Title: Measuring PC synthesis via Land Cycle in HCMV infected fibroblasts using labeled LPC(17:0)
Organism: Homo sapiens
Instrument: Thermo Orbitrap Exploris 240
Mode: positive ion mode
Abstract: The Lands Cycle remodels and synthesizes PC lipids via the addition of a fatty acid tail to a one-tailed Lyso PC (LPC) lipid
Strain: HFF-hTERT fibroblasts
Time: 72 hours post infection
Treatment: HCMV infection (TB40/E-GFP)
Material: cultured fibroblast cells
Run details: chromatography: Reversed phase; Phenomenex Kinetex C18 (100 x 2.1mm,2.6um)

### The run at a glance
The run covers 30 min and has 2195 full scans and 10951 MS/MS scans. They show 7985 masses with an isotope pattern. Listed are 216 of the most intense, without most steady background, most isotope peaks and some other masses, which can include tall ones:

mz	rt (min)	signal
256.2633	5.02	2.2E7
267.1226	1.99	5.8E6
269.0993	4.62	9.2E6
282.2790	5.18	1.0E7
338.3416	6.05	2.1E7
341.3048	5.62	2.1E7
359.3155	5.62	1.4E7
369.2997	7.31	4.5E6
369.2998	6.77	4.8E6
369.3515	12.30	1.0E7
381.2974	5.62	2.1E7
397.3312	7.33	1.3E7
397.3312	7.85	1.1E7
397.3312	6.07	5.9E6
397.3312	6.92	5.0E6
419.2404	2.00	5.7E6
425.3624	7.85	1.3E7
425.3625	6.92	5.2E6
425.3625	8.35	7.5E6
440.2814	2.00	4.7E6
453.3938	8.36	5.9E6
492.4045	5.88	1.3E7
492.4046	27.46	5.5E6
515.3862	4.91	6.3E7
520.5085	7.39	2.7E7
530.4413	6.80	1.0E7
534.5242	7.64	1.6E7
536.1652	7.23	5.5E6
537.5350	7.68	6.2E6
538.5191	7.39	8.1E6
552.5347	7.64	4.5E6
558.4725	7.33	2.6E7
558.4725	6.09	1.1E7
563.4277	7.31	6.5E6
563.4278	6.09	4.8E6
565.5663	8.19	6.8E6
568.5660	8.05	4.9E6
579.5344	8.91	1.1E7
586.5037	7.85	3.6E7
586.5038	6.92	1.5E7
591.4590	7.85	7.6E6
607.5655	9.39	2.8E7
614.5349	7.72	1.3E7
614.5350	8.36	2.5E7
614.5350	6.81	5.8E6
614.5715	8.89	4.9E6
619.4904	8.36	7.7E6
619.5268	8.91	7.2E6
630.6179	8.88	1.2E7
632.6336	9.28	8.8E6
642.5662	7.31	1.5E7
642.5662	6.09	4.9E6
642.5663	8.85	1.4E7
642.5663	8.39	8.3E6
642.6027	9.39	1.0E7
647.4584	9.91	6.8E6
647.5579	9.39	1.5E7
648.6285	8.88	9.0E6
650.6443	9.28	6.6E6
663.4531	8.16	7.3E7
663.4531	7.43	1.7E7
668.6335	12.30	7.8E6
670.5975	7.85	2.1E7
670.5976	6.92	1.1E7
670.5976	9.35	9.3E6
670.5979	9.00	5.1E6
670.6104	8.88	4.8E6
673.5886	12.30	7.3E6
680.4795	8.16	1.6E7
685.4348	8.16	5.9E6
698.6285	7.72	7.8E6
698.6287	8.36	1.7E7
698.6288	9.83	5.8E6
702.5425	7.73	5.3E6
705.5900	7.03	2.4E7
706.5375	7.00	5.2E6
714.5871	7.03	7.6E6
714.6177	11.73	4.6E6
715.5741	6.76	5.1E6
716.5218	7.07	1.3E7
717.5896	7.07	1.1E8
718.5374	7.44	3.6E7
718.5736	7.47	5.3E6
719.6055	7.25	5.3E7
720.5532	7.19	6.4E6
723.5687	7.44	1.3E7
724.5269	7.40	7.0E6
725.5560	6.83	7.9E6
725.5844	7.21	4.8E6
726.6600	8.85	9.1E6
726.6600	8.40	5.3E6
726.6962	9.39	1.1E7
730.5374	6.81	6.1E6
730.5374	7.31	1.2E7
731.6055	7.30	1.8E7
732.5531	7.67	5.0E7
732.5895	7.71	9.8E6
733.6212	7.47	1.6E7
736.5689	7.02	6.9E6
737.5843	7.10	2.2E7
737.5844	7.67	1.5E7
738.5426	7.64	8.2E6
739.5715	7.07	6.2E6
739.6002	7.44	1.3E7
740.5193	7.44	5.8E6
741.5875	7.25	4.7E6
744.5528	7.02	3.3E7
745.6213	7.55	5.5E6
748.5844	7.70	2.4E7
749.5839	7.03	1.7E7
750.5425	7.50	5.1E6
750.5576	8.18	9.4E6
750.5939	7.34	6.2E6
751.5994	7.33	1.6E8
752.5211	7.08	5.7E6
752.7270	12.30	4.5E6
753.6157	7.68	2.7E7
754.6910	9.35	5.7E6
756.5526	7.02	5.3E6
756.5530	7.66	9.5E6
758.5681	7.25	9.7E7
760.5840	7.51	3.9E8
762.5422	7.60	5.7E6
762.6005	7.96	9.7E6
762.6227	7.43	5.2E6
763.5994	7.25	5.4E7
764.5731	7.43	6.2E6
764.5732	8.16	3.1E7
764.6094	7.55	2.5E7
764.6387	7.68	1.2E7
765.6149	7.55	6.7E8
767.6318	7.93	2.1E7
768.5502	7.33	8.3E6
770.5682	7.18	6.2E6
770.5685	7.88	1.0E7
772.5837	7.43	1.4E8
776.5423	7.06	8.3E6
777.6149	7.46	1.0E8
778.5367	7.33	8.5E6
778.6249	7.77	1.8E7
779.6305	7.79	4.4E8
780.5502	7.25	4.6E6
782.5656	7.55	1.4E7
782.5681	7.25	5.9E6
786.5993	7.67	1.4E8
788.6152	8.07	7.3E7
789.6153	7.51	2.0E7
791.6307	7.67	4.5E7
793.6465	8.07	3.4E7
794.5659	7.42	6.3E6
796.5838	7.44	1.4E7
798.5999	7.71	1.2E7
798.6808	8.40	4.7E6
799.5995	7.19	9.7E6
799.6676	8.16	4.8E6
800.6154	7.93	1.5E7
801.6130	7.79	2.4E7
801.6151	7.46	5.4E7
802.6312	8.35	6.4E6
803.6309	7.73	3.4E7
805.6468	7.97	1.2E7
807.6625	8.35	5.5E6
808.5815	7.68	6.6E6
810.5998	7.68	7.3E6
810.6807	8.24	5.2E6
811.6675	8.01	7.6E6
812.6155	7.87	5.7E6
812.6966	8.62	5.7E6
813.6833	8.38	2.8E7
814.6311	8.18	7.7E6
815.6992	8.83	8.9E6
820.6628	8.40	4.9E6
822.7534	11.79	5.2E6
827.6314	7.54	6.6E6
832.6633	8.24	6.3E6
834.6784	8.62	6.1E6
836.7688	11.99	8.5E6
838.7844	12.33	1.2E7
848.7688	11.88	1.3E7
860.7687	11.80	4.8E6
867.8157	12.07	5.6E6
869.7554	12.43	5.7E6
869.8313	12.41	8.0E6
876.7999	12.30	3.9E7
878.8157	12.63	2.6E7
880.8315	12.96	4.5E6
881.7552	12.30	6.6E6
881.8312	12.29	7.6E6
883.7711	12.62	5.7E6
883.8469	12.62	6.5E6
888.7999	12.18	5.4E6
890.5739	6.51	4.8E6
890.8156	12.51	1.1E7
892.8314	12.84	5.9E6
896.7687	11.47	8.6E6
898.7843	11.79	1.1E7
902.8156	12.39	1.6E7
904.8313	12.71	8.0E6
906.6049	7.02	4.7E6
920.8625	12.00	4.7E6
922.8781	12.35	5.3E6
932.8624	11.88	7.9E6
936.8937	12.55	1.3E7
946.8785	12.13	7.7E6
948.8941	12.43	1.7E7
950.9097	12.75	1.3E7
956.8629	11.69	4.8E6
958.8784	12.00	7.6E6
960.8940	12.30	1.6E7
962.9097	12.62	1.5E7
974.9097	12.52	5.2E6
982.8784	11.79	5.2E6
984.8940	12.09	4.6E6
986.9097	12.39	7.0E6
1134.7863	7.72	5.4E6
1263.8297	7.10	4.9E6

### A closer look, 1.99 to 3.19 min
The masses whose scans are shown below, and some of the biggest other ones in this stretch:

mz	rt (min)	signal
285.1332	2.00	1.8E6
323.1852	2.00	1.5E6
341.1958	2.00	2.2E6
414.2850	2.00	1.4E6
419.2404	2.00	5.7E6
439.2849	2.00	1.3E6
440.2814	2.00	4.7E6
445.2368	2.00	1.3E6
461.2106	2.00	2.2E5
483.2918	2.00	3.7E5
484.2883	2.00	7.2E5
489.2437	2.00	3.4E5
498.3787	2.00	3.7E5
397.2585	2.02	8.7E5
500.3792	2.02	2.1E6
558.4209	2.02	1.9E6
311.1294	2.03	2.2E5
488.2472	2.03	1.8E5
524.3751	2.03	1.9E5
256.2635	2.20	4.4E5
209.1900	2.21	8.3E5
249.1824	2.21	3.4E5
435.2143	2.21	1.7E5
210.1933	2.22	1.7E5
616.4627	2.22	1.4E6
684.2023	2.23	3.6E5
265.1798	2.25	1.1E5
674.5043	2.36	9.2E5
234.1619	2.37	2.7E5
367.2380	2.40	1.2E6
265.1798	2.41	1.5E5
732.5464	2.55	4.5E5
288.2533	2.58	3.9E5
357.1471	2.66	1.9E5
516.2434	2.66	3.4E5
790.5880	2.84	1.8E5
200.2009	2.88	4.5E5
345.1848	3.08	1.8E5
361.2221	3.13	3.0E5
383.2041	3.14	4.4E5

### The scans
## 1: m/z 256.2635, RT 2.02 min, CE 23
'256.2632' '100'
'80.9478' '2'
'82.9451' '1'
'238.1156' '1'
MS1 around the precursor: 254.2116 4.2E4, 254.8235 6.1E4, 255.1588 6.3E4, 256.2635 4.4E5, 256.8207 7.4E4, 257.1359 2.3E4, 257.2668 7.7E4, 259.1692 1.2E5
Best ion formula, uncertain: C16H34NO+.

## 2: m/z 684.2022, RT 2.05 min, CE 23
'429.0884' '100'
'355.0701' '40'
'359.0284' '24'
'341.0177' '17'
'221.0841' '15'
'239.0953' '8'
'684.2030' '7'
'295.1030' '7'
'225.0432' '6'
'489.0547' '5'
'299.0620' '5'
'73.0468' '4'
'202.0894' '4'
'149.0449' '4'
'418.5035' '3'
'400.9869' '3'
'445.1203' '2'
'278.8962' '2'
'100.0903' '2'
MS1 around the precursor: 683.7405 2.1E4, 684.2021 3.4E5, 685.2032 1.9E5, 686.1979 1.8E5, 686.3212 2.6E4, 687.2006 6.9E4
Likely siloxane background ion.

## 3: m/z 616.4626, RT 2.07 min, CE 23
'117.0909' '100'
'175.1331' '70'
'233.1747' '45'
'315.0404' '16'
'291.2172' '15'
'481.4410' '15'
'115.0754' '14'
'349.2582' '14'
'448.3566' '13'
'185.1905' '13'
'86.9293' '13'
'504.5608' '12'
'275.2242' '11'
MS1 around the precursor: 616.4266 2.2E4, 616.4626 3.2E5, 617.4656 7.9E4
[M+NH4]+ of C30H62O11; probably PPG (10), CC(O)COC(C)COC(C)COC(C)COC(C)COC(C)COC(C)COC(C)COC(C)COC(C)CO or a near isomer. Likely class: Organooxygen compounds.
Structure candidates for C30H62O11 [M+NH4]+, most likely first:
PPG (10), CC(O)COC(C)COC(C)COC(C)COC(C)COC(C)COC(C)COC(C)COC(C)COC(C)CO (0.45)
CC(O)COC(C)COC(C)COC(C)COC(C)COCC(C)OCC(C)OCC(C)OCC(C)OCC(C)O (0.10)
something else (0.45)
Peaks:
291.2172 C15H31O5+
275.2242 C18H29NO+•
233.1747 C12H25O4+
185.1905 C12H25O+
175.1331 C9H19O3+
117.0909 C6H13O2+
115.0754 C6H11O2+

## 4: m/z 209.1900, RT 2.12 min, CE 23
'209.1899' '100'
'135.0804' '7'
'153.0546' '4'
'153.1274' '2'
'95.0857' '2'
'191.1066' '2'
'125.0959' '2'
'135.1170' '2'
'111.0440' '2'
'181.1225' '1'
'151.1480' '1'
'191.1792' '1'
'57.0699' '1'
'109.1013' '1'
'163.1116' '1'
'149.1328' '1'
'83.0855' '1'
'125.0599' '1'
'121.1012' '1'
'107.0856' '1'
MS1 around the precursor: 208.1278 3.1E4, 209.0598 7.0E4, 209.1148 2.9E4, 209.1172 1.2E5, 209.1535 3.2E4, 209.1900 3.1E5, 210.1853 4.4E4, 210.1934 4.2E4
Ion formula C14H25O+; adduct and structure open.

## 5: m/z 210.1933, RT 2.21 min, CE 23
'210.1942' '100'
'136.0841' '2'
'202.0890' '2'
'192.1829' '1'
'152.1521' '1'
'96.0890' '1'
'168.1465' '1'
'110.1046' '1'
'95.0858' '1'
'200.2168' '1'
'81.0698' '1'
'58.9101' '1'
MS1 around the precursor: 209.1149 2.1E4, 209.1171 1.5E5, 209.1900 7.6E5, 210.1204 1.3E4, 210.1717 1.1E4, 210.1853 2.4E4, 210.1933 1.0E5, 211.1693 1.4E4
Ion formula C14H25O+; adduct and structure open. The selected precursor is its M+1 isotope peak.

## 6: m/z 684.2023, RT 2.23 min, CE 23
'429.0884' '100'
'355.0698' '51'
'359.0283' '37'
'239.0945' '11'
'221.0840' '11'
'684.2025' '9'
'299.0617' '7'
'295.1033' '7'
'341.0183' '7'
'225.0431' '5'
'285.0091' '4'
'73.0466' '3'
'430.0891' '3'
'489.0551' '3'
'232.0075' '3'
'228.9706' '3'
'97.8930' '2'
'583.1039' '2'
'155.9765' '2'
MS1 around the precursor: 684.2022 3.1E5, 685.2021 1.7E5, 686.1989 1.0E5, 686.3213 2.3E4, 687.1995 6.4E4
Likely siloxane background ion.

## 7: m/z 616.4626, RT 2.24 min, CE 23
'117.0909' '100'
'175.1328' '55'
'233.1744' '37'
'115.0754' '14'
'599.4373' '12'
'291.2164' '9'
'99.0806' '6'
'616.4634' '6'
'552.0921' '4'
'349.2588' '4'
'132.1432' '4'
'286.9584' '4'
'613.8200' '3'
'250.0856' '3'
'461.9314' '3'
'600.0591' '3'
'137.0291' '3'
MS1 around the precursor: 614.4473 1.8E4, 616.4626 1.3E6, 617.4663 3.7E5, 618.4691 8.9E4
PPG (10), CC(O)COC(C)COC(C)COC(C)COC(C)COC(C)COC(C)COC(C)COC(C)COC(C)CO or a close isomer (C30H62O11, [M+NH4]+). Likely class: Organooxygen compounds.
Structure candidates for C30H62O11 [M+NH4]+, most likely first:
PPG (10), CC(O)COC(C)COC(C)COC(C)COC(C)COC(C)COC(C)COC(C)COC(C)COC(C)CO (0.47)
CC(O)COC(C)COC(C)COC(C)COC(C)COCC(C)OCC(C)OCC(C)OCC(C)OCC(C)O (0.10)
something else (0.43)
Peaks:
616.4634 C30H66NO11+ precursor
599.4373 C30H63O11+ (loss of NH3)
291.2164 C15H31O5+
233.1744 C12H25O4+
175.1328 C9H19O3+
117.0909 C6H13O2+
115.0754 C6H11O2+
99.0806 C6H11O+

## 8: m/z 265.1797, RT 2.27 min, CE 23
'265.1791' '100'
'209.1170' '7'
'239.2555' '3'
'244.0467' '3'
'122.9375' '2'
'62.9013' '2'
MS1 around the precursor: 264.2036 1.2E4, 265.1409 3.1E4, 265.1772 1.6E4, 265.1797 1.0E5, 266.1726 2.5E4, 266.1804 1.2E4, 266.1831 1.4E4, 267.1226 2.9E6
Best ion formula, uncertain: C16H25O3+.

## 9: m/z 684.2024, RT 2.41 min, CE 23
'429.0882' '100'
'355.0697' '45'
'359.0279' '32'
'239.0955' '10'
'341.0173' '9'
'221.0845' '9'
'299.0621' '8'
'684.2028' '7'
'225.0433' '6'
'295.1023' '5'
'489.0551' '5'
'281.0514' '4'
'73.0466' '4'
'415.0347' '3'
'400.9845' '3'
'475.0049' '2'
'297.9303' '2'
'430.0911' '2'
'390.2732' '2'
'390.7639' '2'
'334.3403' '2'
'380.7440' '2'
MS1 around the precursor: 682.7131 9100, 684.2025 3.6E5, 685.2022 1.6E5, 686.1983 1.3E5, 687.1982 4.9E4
Likely siloxane background ion.

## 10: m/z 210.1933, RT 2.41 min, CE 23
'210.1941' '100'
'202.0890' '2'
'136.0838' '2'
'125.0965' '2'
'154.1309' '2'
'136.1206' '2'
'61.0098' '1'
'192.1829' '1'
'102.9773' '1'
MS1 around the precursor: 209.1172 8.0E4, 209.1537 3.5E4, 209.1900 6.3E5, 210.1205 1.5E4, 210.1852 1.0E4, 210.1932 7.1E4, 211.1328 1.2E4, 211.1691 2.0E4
Ion formula C14H25O+; adduct and structure open. The selected precursor is its M+1 isotope peak.

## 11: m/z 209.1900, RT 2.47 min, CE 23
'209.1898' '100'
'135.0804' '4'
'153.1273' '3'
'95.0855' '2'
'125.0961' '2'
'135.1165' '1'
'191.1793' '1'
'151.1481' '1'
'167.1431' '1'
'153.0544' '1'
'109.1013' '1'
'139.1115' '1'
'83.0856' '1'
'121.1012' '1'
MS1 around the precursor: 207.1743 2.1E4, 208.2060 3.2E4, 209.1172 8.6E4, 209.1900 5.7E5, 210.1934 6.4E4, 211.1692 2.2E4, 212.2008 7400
Ion formula C14H25O+; adduct and structure open.
Peaks:
209.1898 C14H25O+ precursor
191.1793 C14H23+ (loss of H2O)
167.1431 C11H19O+ (loss of C3H6)
153.1273 C10H17O+ (loss of C4H8)
151.1481 C11H19+ (loss of C3H6O)
139.1115 C9H15O+ (loss of C5H10)
135.1165 C10H15+ (loss of C4H10O)
125.0961 C8H13O+ (loss of C6H12)
121.1012 C9H13+ (loss of C5H12O)
109.1013 C8H13+ (loss of C6H12O)
95.0855 C7H11+ (loss of C7H14O)
83.0856 C6H11+ (loss of C8H14O)

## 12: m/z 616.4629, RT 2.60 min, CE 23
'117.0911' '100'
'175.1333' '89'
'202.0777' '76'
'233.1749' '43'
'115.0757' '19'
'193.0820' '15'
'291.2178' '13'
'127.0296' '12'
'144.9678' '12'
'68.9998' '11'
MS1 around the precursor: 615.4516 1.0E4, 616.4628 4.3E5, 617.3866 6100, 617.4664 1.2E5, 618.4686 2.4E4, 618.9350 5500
[M+NH4]+ of C30H62O11; probably PPG (10), CC(O)COC(C)COC(C)COC(C)COC(C)COC(C)COC(C)COC(C)COC(C)COC(C)CO or a near isomer. Likely class: Organooxygen compounds.
Structure candidates for C30H62O11 [M+NH4]+, most likely first:
PPG (10), CC(O)COC(C)COC(C)COC(C)COC(C)COC(C)COC(C)COC(C)COC(C)COC(C)CO (0.45)
CC(O)COC(C)COC(C)COC(C)COC(C)COCC(C)OCC(C)OCC(C)OCC(C)OCC(C)O (0.10)
something else (0.45)
Peaks:
233.1749 C12H25O4+
175.1333 C9H19O3+
117.0911 C6H13O2+
115.0757 C6H11O2+

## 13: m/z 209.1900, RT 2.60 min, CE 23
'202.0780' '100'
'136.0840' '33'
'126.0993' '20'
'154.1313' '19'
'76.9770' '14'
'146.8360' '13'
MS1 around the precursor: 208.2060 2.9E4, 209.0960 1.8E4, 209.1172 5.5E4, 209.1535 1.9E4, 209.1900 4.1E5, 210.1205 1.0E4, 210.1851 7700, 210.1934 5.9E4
Ion formula C14H25O+; adduct and structure open. This scan alone may not settle the call. Some main peaks are unassigned, so the spectrum may be mixed.

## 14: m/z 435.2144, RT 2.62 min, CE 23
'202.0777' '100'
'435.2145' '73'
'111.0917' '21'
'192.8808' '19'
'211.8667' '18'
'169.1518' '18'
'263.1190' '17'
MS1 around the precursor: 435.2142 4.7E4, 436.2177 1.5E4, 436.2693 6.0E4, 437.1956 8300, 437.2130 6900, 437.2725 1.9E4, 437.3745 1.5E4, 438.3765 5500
Best ion formula, uncertain: C22H36KO6+. Another ion of the same compound would help confirm this.

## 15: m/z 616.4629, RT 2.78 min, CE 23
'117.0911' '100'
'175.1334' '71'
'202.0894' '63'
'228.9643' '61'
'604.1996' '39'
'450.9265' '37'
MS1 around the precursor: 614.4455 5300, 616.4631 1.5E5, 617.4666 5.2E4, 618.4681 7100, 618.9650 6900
Ion formula C30H66NO11+; adduct and structure open. This scan alone may not settle the call. Some main peaks are unassigned, so the spectrum may be mixed.

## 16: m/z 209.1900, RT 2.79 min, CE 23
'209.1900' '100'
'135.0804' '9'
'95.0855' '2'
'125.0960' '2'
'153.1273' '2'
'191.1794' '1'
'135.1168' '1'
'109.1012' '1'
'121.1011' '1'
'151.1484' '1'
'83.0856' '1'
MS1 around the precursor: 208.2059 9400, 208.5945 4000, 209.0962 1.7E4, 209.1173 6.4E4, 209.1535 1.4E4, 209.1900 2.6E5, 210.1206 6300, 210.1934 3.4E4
Ion formula C14H25O+; adduct and structure open.

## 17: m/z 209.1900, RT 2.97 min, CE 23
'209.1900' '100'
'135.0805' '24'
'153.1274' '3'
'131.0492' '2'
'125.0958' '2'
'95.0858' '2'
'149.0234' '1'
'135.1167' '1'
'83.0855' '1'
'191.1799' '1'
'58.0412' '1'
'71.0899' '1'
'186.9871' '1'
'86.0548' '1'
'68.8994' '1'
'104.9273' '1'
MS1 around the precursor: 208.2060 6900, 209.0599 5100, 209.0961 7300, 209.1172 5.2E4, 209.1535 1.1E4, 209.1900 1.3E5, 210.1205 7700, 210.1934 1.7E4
Best ion formula, uncertain: C14H25O+. This scan alone may not settle the call.

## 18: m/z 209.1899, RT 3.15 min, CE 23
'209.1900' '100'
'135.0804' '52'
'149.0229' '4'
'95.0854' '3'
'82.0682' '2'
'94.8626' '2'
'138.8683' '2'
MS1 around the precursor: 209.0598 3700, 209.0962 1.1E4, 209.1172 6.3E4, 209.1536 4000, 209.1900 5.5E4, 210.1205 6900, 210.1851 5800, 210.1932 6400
Ion formula C14H25O+; adduct and structure open. This scan alone may not settle the call. The spectrum may be mixed.

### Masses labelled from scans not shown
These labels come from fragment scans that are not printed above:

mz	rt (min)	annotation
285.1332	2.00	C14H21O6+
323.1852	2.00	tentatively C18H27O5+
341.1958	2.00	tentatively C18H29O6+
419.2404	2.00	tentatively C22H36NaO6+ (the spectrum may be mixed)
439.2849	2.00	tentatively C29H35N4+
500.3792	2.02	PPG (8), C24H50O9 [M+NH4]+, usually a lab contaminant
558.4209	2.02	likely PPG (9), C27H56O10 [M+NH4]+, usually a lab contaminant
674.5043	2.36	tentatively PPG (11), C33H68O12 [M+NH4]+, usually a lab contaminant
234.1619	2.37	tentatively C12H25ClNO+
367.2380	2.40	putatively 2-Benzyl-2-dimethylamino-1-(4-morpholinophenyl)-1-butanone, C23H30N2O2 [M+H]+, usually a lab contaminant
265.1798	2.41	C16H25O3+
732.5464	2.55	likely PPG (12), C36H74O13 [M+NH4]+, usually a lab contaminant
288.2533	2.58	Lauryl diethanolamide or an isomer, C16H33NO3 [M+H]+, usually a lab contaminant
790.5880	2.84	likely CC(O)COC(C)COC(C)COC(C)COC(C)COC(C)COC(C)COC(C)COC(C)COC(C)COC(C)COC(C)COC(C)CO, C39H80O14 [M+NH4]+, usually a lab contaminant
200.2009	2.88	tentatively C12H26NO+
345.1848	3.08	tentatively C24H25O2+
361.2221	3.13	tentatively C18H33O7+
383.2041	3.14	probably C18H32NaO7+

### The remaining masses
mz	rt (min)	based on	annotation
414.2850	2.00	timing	probably [M+NH4]+ of the molecule that gives 419.2404 (tentatively C22H36O6)
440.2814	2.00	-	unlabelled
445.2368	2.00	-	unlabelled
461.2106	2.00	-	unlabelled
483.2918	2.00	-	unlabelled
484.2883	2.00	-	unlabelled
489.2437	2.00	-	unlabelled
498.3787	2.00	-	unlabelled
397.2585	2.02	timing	probably [M+H]+ of the molecule that gives 419.2404 (tentatively C22H36O6)
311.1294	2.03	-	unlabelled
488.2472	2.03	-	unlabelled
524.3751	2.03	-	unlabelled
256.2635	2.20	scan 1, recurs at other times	tentatively C16H34NO+ (perhaps background, or a peak's tail)
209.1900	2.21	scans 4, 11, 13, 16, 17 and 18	probably C14H25O+
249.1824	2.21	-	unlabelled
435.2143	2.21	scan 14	tentatively C22H36KO6+
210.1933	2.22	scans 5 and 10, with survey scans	probably an isotope peak of 209.1900
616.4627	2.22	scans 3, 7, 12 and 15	likely PPG (10) or an isomer, C30H62O11 [M+NH4]+, usually a lab contaminant
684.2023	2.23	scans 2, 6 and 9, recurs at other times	probably a siloxane background ion (perhaps background, or a peak's tail)
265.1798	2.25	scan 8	tentatively C16H25O3+
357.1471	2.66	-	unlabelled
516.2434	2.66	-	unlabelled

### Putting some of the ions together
- At 2.00 min, 3 masses probably come from one molecule, C22H36O6: 419.2404 [M+Na]+, 397.2585 [M+H]+ and 414.2850 [M+NH4]+.